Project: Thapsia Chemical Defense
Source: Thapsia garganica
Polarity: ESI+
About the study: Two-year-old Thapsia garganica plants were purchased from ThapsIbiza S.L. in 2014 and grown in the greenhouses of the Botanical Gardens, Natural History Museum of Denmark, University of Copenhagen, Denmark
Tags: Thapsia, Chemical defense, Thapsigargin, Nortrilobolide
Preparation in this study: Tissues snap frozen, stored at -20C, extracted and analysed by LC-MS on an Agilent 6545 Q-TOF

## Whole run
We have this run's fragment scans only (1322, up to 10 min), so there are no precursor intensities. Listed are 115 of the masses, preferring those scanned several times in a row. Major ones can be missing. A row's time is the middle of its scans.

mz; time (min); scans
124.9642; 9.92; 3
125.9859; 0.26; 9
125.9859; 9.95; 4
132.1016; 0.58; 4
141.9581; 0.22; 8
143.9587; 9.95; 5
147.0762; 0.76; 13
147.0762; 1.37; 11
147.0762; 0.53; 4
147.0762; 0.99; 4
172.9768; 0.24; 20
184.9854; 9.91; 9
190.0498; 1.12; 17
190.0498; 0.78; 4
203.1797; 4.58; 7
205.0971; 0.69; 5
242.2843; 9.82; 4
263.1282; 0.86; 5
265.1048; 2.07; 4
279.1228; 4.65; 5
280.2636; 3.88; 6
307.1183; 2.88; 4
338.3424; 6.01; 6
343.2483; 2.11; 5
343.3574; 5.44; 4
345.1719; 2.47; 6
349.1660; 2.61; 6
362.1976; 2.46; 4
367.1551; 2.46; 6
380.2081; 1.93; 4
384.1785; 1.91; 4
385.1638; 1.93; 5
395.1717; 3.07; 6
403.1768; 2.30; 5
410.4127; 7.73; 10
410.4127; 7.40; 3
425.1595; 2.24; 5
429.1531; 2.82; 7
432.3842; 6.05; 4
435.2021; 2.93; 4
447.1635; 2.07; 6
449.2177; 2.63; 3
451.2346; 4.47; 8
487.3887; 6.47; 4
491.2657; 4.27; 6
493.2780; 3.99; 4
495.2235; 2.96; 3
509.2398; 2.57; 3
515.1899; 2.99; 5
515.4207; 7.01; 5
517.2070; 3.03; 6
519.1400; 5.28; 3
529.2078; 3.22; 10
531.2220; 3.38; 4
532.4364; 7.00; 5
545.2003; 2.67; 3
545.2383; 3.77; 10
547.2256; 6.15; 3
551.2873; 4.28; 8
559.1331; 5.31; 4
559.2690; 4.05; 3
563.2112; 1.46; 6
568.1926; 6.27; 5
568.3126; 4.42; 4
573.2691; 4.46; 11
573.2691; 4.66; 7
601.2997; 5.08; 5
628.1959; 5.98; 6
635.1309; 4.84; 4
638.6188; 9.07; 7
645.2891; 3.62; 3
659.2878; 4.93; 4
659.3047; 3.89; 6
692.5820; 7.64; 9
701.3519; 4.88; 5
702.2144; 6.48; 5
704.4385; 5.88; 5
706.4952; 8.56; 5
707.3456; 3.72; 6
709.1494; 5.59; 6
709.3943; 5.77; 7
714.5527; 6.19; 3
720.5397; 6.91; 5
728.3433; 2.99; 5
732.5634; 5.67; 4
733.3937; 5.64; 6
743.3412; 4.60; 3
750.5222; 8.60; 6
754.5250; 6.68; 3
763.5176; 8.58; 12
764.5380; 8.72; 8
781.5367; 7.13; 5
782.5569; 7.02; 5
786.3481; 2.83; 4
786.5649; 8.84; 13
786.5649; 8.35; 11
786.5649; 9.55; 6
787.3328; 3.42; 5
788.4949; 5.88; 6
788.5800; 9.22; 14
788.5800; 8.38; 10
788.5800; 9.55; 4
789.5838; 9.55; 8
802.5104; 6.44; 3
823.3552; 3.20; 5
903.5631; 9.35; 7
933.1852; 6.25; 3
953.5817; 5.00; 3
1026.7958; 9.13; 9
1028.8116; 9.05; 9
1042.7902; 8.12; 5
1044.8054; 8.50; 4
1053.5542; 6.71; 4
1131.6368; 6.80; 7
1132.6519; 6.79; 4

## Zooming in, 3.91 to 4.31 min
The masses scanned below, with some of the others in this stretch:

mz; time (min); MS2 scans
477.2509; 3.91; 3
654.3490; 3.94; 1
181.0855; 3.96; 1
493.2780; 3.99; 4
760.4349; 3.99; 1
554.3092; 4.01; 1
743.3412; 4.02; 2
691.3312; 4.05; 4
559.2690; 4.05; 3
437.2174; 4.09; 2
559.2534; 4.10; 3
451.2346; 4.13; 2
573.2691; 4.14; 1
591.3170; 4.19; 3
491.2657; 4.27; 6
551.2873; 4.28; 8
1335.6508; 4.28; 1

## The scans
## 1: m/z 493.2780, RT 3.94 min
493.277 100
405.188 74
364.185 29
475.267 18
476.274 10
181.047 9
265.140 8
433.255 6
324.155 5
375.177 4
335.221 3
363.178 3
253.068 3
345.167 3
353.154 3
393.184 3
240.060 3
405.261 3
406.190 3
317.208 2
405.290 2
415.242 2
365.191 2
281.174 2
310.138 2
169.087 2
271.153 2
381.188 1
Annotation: Tentative composition C25H42NaO8+.
Assigned peaks:
- 181.047 C7H10NaO4+
- 265.140 C13H22NaO4+
- 345.167 C18H26NaO5+
- 353.154 C16H26NaO7+
- 363.178 C18H28NaO6+
- 364.185 C18H29NaO6+•
- 375.177 C19H28NaO6+
- 405.188 C20H30NaO7+ (loss of C5H12O)
- 433.255 C23H38NaO6+ (loss of C2H4O2)
- 475.267 C25H40NaO7+ (loss of H2O)
- 476.274 C25H41NaO7+•
- 493.277 precursor

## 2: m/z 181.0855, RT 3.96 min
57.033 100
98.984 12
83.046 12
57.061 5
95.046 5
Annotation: Likely formula C10H12O3 ([M+H]+, ion C10H13O3+).
Structure candidates for C10H12O3 [M+H]+, most likely first:
- 2-Phenyl-1,3-dioxan-5-ol, OC1COC(c2ccccc2)OC1 0.37
- CCC(=O)c1ccc(O)c(OC)c1 0.25
- 2-Phenyl-1,3-dioxolane-4-methanol, OCC1COC(c2ccccc2)O1 0.16
- something else 0.22
Assigned peaks:
- 57.033 C3H5O+

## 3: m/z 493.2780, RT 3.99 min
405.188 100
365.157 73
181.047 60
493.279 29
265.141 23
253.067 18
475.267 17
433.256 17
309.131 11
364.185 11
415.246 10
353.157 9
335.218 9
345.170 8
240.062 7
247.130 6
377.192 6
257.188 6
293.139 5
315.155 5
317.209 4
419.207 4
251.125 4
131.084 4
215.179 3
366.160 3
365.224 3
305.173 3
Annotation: Neutral losses: H2O to 475.267, C2H4O2 to 433.256. Tentative formulas, best first: C25H42NaO8+ 0.12. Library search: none.

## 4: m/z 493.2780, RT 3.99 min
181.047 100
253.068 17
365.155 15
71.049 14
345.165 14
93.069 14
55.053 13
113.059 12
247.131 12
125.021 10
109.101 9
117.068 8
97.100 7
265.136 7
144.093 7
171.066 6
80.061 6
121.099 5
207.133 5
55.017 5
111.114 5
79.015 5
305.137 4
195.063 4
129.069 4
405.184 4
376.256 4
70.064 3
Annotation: Low-mass fragments fit 109.101 C8H13+, 97.100 C7H13+, 55.053 C4H7+. Tentative formulas, best first: C25H42NaO8+ 0.13. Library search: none.

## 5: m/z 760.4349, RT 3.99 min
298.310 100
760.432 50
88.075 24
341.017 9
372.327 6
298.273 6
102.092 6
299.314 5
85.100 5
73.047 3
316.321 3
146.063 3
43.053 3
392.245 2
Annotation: Low-mass fragments fit 102.092 C5H12NO+, 88.075 C4H10NO+. No formula scored well. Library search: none.

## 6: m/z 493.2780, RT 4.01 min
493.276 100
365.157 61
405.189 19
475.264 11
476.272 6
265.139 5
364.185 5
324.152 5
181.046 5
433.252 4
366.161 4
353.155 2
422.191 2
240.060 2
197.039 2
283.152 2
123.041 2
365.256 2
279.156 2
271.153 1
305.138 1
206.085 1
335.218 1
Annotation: Neutral losses: H2O to 475.264. Tentative formulas, best first: C22H41N2O10+ 0.10. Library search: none.

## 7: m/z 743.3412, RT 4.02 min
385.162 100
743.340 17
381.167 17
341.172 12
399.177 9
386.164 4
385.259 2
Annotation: Tentative formulas, best first: C43H51O11+ 0.17. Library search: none.

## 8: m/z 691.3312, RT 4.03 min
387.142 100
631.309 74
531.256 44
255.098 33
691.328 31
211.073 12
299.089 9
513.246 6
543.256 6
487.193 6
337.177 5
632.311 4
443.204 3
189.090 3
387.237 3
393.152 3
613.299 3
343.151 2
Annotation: [M+Na]+ of C34H52O13; best candidate, uncertain: CC=C(C)C(=O)OC1C(C)=C2C(C1OC(=O)CCCCCCC)C(C)(OC(C)=O)CC(OC(=O)CCC)C(O)(C(C)(O)C(=O)O)C2O.
Structure candidates for C34H52O13 [M+Na]+, most likely first:
- CC=C(C)C(=O)OC1C(C)=C2C(C1OC(=O)CCCCCCC)C(C)(OC(C)=O)CC(OC(=O)CCC)C(O)(C(C)(O)C(=O)O)C2O 0.65
- something else 0.35
Assigned peaks:
- 211.073 C12H12NaO2+
- 255.098 C14H16NaO3+
- 487.193 C24H32NaO9+
- 513.246 C27H38NaO8+
- 543.256 C28H40NaO9+
- 691.328 precursor

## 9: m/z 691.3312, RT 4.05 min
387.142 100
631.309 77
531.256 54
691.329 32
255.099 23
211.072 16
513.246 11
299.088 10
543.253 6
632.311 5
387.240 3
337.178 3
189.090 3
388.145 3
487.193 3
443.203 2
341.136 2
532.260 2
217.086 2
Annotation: [M+Na]+ of C34H52O13; best candidate, uncertain: CC=C(C)C(=O)OC1C(C)=C2C(C1OC(=O)CCCCCCC)C(C)(OC(C)=O)CC(OC(=O)CCC)C(O)(C(C)(O)C(=O)O)C2O.
Structure candidates for C34H52O13 [M+Na]+, most likely first:
- CC=C(C)C(=O)OC1C(C)=C2C(C1OC(=O)CCCCCCC)C(C)(OC(C)=O)CC(OC(=O)CCC)C(O)(C(C)(O)C(=O)O)C2O 0.66
- something else 0.34
Assigned peaks:
- 211.072 C12H12NaO2+
- 255.099 C14H16NaO3+
- 513.246 C27H38NaO8+
- 543.253 C28H40NaO9+
- 691.329 precursor

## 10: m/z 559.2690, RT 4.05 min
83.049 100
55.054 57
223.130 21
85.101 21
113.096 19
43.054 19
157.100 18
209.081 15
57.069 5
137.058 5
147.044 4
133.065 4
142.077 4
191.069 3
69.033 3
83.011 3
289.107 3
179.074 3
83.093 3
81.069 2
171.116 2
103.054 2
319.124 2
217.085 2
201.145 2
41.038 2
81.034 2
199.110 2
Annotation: Low-mass fragments fit 157.100 C12H13+, 85.101 C6H13+, 55.054 C4H7+, 43.054 C3H7+. No formula scored well. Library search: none.

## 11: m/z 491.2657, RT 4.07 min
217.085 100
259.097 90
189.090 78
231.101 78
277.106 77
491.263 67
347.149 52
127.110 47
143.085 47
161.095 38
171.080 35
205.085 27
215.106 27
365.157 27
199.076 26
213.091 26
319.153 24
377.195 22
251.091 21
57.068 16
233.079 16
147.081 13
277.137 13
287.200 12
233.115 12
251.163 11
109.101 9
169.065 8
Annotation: Likely formula C27H38O8 ([M+H]+, ion C27H39O8+).
Assigned peaks:
- 109.101 C8H13+
- 127.110 C8H15O+
- 143.085 C11H11+
- 147.081 C10H11O+
- 161.095 C11H13O+
- 169.065 C12H9O+
- 171.080 C12H11O+
- 189.090 C12H13O2+
- 199.076 C13H11O2+
- 205.085 C12H13O3+
- 213.091 C14H13O2+
- 215.106 C14H15O2+
- 217.085 C13H13O3+
- 231.101 C14H15O3+
- 233.079 C13H13O4+
- 233.115 C14H17O3+
- 251.091 C13H15O5+
- 251.163 C15H23O3+
- 259.097 C15H15O4+
- 277.106 C15H17O5+
- 287.200 C19H27O2+
- 319.153 C18H23O5+
- 347.149 C19H23O6+
- 365.157 C19H25O7+
- 377.195 C21H29O6+
- 491.263 precursor

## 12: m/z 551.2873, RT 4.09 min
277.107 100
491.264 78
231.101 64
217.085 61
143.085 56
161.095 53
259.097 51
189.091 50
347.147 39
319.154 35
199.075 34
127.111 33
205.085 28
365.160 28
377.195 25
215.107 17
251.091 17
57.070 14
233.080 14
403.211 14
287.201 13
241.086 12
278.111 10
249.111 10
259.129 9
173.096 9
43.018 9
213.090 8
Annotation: Tentative composition C29H43O10+.
Assigned peaks:
- 43.018 C2H3O+
- 57.070 C4H9+
- 127.111 C8H15O+
- 143.085 C11H11+
- 161.095 C11H13O+
- 173.096 C12H13O+
- 189.091 C12H13O2+
- 199.075 C13H11O2+
- 205.085 C12H13O3+
- 213.090 C14H13O2+
- 215.107 C14H15O2+
- 217.085 C13H13O3+
- 231.101 C14H15O3+
- 233.080 C13H13O4+
- 241.086 C15H13O3+
- 249.111 C14H17O4+
- 251.091 C13H15O5+
- 259.097 C15H15O4+
- 277.107 C15H17O5+
- 287.201 C19H27O2+
- 319.154 C18H23O5+
- 347.147 C19H23O6+
- 365.160 C19H25O7+
- 377.195 C21H29O6+
- 403.211 C23H31O6+
- 491.264 C27H39O8+ (loss of C2H4O2)

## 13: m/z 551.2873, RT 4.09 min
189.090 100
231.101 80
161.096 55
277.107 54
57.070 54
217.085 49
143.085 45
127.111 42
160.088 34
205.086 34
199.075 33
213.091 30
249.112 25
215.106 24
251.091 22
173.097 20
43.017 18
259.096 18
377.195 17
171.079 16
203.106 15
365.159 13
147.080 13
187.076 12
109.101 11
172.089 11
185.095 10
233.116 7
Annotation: Likely formula C29H42O10 ([M+H]+, ion C29H43O10+).
Structure candidates for C29H44O11 [M+H-H2O]+, most likely first:
- CCCCCCCC(=O)OC1C(O)C(C)=C2C1C(C)(OC(C)=O)CC(OC(=O)CCC)C1(O)C2OC(=O)C1(C)O 0.11
- something else 0.89
Assigned peaks:
- 43.017 C2H3O+
- 57.070 C4H9+
- 109.101 C8H13+
- 127.111 C8H15O+
- 143.085 C11H11+
- 147.080 C10H11O+
- 160.088 C11H12O+•
- 161.096 C11H13O+
- 171.079 C12H11O+
- 172.089 C12H12O+•
- 173.097 C12H13O+
- 185.095 C13H13O+
- 187.076 C12H11O2+
- 189.090 C12H13O2+
- 199.075 C13H11O2+
- 203.106 C13H15O2+
- 205.086 C12H13O3+
- 213.091 C14H13O2+
- 215.106 C14H15O2+
- 217.085 C13H13O3+
- 231.101 C14H15O3+
- 233.116 C14H17O3+
- 249.112 C14H17O4+
- 251.091 C13H15O5+
- 259.096 C15H15O4+
- 277.107 C15H17O5+
- 365.159 C19H25O7+
- 377.195 C21H29O6+

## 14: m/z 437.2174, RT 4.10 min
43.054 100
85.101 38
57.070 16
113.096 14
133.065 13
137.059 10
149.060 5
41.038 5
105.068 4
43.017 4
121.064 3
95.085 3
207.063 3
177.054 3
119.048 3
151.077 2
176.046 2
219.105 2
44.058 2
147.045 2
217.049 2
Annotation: Tentative formulas, best first: C23H33O8+ 0.62; C24H29N4O4+ 0.17. Top candidate: [M+H]+ of C23H32O8. If C23H33O8+: fragment formulas: 149.060 C9H9O2+, 137.059 C8H9O2+, 133.065 C9H9O+, 113.096 C7H13O+, 85.101 C6H13+, 57.070 C4H9+, 43.054 C3H7+, 43.017 C2H3O+, 41.038 C3H5+. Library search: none.

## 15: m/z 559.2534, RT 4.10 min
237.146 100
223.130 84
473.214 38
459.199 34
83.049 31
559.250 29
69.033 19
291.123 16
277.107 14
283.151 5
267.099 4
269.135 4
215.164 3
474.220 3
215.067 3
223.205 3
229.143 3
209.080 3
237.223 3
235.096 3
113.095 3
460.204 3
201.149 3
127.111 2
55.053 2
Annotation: Tentative composition C28H40NaO10+.
Assigned peaks:
- 69.033 C4H5O+
- 83.049 C5H7O+
- 223.130 C11H20NaO3+
- 237.146 C12H22NaO3+
- 277.107 C15H17O5+
- 291.123 C16H19O5+
- 559.250 precursor

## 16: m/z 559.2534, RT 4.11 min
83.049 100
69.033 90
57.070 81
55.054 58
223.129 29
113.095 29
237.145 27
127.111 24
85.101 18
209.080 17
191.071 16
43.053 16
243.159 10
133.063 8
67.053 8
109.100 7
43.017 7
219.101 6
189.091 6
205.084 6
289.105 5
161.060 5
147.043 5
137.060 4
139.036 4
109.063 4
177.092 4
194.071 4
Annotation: Tentative composition C28H40NaO10+.
Structure candidates for C28H40O10 [M+Na]+, most likely first:
- CC=C(C)C(=O)OC(c1cc(OC)c2c(c1)OCO2)C(C)OC(=O)C(C)(O)C(C)OC(=O)CCCCCC (in silico) 0.12
- something else 0.88
Assigned peaks:
- 43.017 C2H3O+
- 43.053 C3H7+
- 55.054 C4H7+
- 57.070 C4H9+
- 67.053 C5H7+
- 69.033 C4H5O+
- 83.049 C5H7O+
- 85.101 C6H13+
- 109.063 C7H9O+
- 109.100 C8H13+
- 113.095 C7H13O+
- 127.111 C8H15O+
- 133.063 C7H10NaO+
- 137.060 C8H9O2+
- 139.036 C5H8NaO3+
- 147.043 C9H7O2+
- 161.060 C10H9O2+
- 189.091 C12H13O2+
- 191.071 C11H11O3+
- 209.080 C11H13O4+
- 219.101 C13H15O3+
- 223.129 C11H20NaO3+
- 237.145 C12H22NaO3+
- 243.159 C13H23O4+

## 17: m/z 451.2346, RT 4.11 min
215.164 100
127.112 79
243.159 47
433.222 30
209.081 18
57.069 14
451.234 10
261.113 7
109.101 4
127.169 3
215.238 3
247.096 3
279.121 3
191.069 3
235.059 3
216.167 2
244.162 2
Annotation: Neutral losses: H2O to 433.222. Tentative formulas, best first: C24H35O8+ 0.65; C25H31N4O4+ 0.28. Top candidate: [M+H]+ of C24H34O8. If C24H35O8+: fragment formulas: 433.222 C24H33O7+, 261.113 C15H17O4+, 243.159 C13H23O4+, 215.164 C12H23O3+, 209.081 C11H13O4+, 127.112 C8H15O+, 57.069 C4H9+. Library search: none.

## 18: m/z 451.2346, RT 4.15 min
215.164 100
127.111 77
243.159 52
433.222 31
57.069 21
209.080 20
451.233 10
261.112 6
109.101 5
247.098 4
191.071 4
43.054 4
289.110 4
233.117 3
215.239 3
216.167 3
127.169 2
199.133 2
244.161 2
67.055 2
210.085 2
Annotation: Neutral losses: H2O to 433.222. Tentative formulas, best first: C23H36N2O5P+ 0.75; C25H31N4O4+ 0.23. Top candidate: [M+H]+ of C23H35N2O5P. If C23H36N2O5P+: assigned product ions: 433.222 C23H34N2O4P+, 127.111 C8H15O+, 109.101 C8H13+, 57.069 C4H9+. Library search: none.

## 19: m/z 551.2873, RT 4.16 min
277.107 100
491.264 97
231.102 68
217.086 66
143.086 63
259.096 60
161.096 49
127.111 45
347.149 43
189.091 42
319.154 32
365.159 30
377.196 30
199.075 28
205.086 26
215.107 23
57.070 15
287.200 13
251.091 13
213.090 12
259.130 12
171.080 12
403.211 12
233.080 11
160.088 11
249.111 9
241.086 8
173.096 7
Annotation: Tentative composition C29H43O10+.
Assigned peaks:
- 57.070 C4H9+
- 127.111 C8H15O+
- 143.086 C11H11+
- 160.088 C11H12O+•
- 161.096 C11H13O+
- 171.080 C12H11O+
- 173.096 C12H13O+
- 189.091 C12H13O2+
- 199.075 C13H11O2+
- 205.086 C12H13O3+
- 213.090 C14H13O2+
- 215.107 C14H15O2+
- 217.086 C13H13O3+
- 231.102 C14H15O3+
- 233.080 C13H13O4+
- 241.086 C15H13O3+
- 249.111 C14H17O4+
- 251.091 C13H15O5+
- 259.096 C15H15O4+
- 259.130 C16H19O3+
- 277.107 C15H17O5+
- 287.200 C19H27O2+
- 319.154 C18H23O5+
- 347.149 C19H23O6+
- 365.159 C19H25O7+
- 377.196 C21H29O6+
- 403.211 C23H31O6+
- 491.264 C27H39O8+ (loss of C2H4O2)

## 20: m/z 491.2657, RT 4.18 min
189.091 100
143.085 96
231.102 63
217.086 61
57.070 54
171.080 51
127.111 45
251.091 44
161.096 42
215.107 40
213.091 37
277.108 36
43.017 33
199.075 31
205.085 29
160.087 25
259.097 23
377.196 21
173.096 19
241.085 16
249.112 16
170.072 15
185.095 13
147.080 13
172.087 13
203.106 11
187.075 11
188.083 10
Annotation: Likely formula C27H38O8 ([M+H]+, ion C27H39O8+). A better scan would help confirm this.
Assigned peaks:
- 43.017 C2H3O+
- 57.070 C4H9+
- 127.111 C8H15O+
- 143.085 C11H11+
- 147.080 C10H11O+
- 160.087 C11H12O+•
- 161.096 C11H13O+
- 170.072 C12H10O+•
- 171.080 C12H11O+
- 172.087 C12H12O+•
- 173.096 C12H13O+
- 185.095 C13H13O+
- 187.075 C12H11O2+
- 188.083 C12H12O2+•
- 189.091 C12H13O2+
- 199.075 C13H11O2+
- 203.106 C13H15O2+
- 205.085 C12H13O3+
- 213.091 C14H13O2+
- 215.107 C14H15O2+
- 217.086 C13H13O3+
- 231.102 C14H15O3+
- 241.085 C15H13O3+
- 249.112 C14H17O4+
- 251.091 C13H15O5+
- 259.097 C15H15O4+
- 277.108 C15H17O5+
- 377.196 C21H29O6+

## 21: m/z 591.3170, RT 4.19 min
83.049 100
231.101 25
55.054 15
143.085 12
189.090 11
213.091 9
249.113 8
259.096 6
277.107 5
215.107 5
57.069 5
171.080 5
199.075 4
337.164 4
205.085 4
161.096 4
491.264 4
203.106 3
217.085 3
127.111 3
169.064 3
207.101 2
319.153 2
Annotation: Likely formula C32H46O10 ([M+H]+, ion C32H47O10+).
Assigned peaks:
- 55.054 C4H7+
- 57.069 C4H9+
- 83.049 C5H7O+
- 143.085 C11H11+
- 171.080 C12H11O+
- 189.090 C12H13O2+
- 199.075 C13H11O2+
- 213.091 C14H13O2+
- 215.107 C14H15O2+
- 231.101 C14H15O3+
- 249.113 C14H17O4+
- 259.096 C15H15O4+
- 277.107 C15H17O5+

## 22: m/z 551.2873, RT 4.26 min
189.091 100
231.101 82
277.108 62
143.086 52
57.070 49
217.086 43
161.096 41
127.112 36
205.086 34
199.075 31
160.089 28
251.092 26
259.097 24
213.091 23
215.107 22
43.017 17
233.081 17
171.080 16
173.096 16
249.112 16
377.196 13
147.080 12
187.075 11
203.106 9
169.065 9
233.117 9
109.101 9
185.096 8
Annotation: Likely formula C29H42O10 ([M+H]+, ion C29H43O10+).
Structure candidates for C29H44O11 [M+H-H2O]+, most likely first:
- CCCCCCCC(=O)OC1C(O)C(C)=C2C1C(C)(OC(C)=O)CC(OC(=O)CCC)C1(O)C2OC(=O)C1(C)O 0.11
- something else 0.89
Assigned peaks:
- 43.017 C2H3O+
- 57.070 C4H9+
- 109.101 C8H13+
- 127.112 C8H15O+
- 143.086 C11H11+
- 147.080 C10H11O+
- 160.089 C11H12O+•
- 161.096 C11H13O+
- 169.065 C12H9O+
- 171.080 C12H11O+
- 173.096 C12H13O+
- 185.096 C13H13O+
- 187.075 C12H11O2+
- 189.091 C12H13O2+
- 199.075 C13H11O2+
- 203.106 C13H15O2+
- 205.086 C12H13O3+
- 213.091 C14H13O2+
- 215.107 C14H15O2+
- 217.086 C13H13O3+
- 231.101 C14H15O3+
- 233.081 C13H13O4+
- 233.117 C14H17O3+
- 249.112 C14H17O4+
- 251.092 C13H15O5+
- 259.097 C15H15O4+
- 277.108 C15H17O5+
- 377.196 C21H29O6+

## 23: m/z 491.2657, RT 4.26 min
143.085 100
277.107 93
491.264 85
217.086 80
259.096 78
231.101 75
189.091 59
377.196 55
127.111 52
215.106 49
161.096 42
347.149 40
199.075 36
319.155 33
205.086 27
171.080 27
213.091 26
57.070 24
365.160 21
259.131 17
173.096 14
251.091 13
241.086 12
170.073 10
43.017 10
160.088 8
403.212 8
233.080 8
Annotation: Tentative composition C27H39O8+. A better scan would help confirm this.
Assigned peaks:
- 43.017 C2H3O+
- 57.070 C4H9+
- 127.111 C8H15O+
- 143.085 C11H11+
- 161.096 C11H13O+
- 171.080 C12H11O+
- 173.096 C12H13O+
- 189.091 C12H13O2+
- 199.075 C13H11O2+
- 205.086 C12H13O3+
- 213.091 C14H13O2+
- 215.106 C14H15O2+
- 217.086 C13H13O3+
- 231.101 C14H15O3+
- 233.080 C13H13O4+
- 241.086 C15H13O3+
- 251.091 C13H15O5+
- 259.096 C15H15O4+
- 259.131 C16H19O3+
- 277.107 C15H17O5+
- 319.155 C18H23O5+
- 347.149 C19H23O6+
- 365.160 C19H25O7+
- 377.196 C21H29O6+
- 403.212 C23H31O6+ (loss of C4H8O2)
- 491.264 precursor

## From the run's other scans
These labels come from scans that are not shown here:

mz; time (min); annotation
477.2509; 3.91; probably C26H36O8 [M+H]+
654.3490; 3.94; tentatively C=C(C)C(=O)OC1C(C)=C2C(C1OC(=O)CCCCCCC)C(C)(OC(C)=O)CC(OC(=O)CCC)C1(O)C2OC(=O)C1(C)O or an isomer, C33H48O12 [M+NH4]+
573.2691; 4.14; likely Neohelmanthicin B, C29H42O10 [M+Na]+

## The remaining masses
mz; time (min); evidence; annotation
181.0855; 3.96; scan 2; probably C10H12O3 [M+H]+
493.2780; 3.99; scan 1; tentatively C25H42NaO8+
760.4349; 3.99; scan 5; unknown
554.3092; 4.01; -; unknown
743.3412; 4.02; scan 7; unknown
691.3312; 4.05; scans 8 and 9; tentatively CC=C(C)C(=O)OC1C(C)=C2C(C1OC(=O)CCCCCCC)C(C)(OC(C)=O)CC(OC(=O)CCC)C(O)(C(C)(O)C(=O)O)C2O, C34H52O13 [M+Na]+
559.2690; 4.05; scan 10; unknown
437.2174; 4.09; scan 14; unknown
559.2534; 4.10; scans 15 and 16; tentatively C28H40NaO10+
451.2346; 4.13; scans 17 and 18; unknown
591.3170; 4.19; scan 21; probably C32H46O10 [M+H]+
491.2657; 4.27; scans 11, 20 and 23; probably C27H38O8 [M+H]+
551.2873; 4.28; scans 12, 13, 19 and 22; probably C29H42O10 [M+H]+
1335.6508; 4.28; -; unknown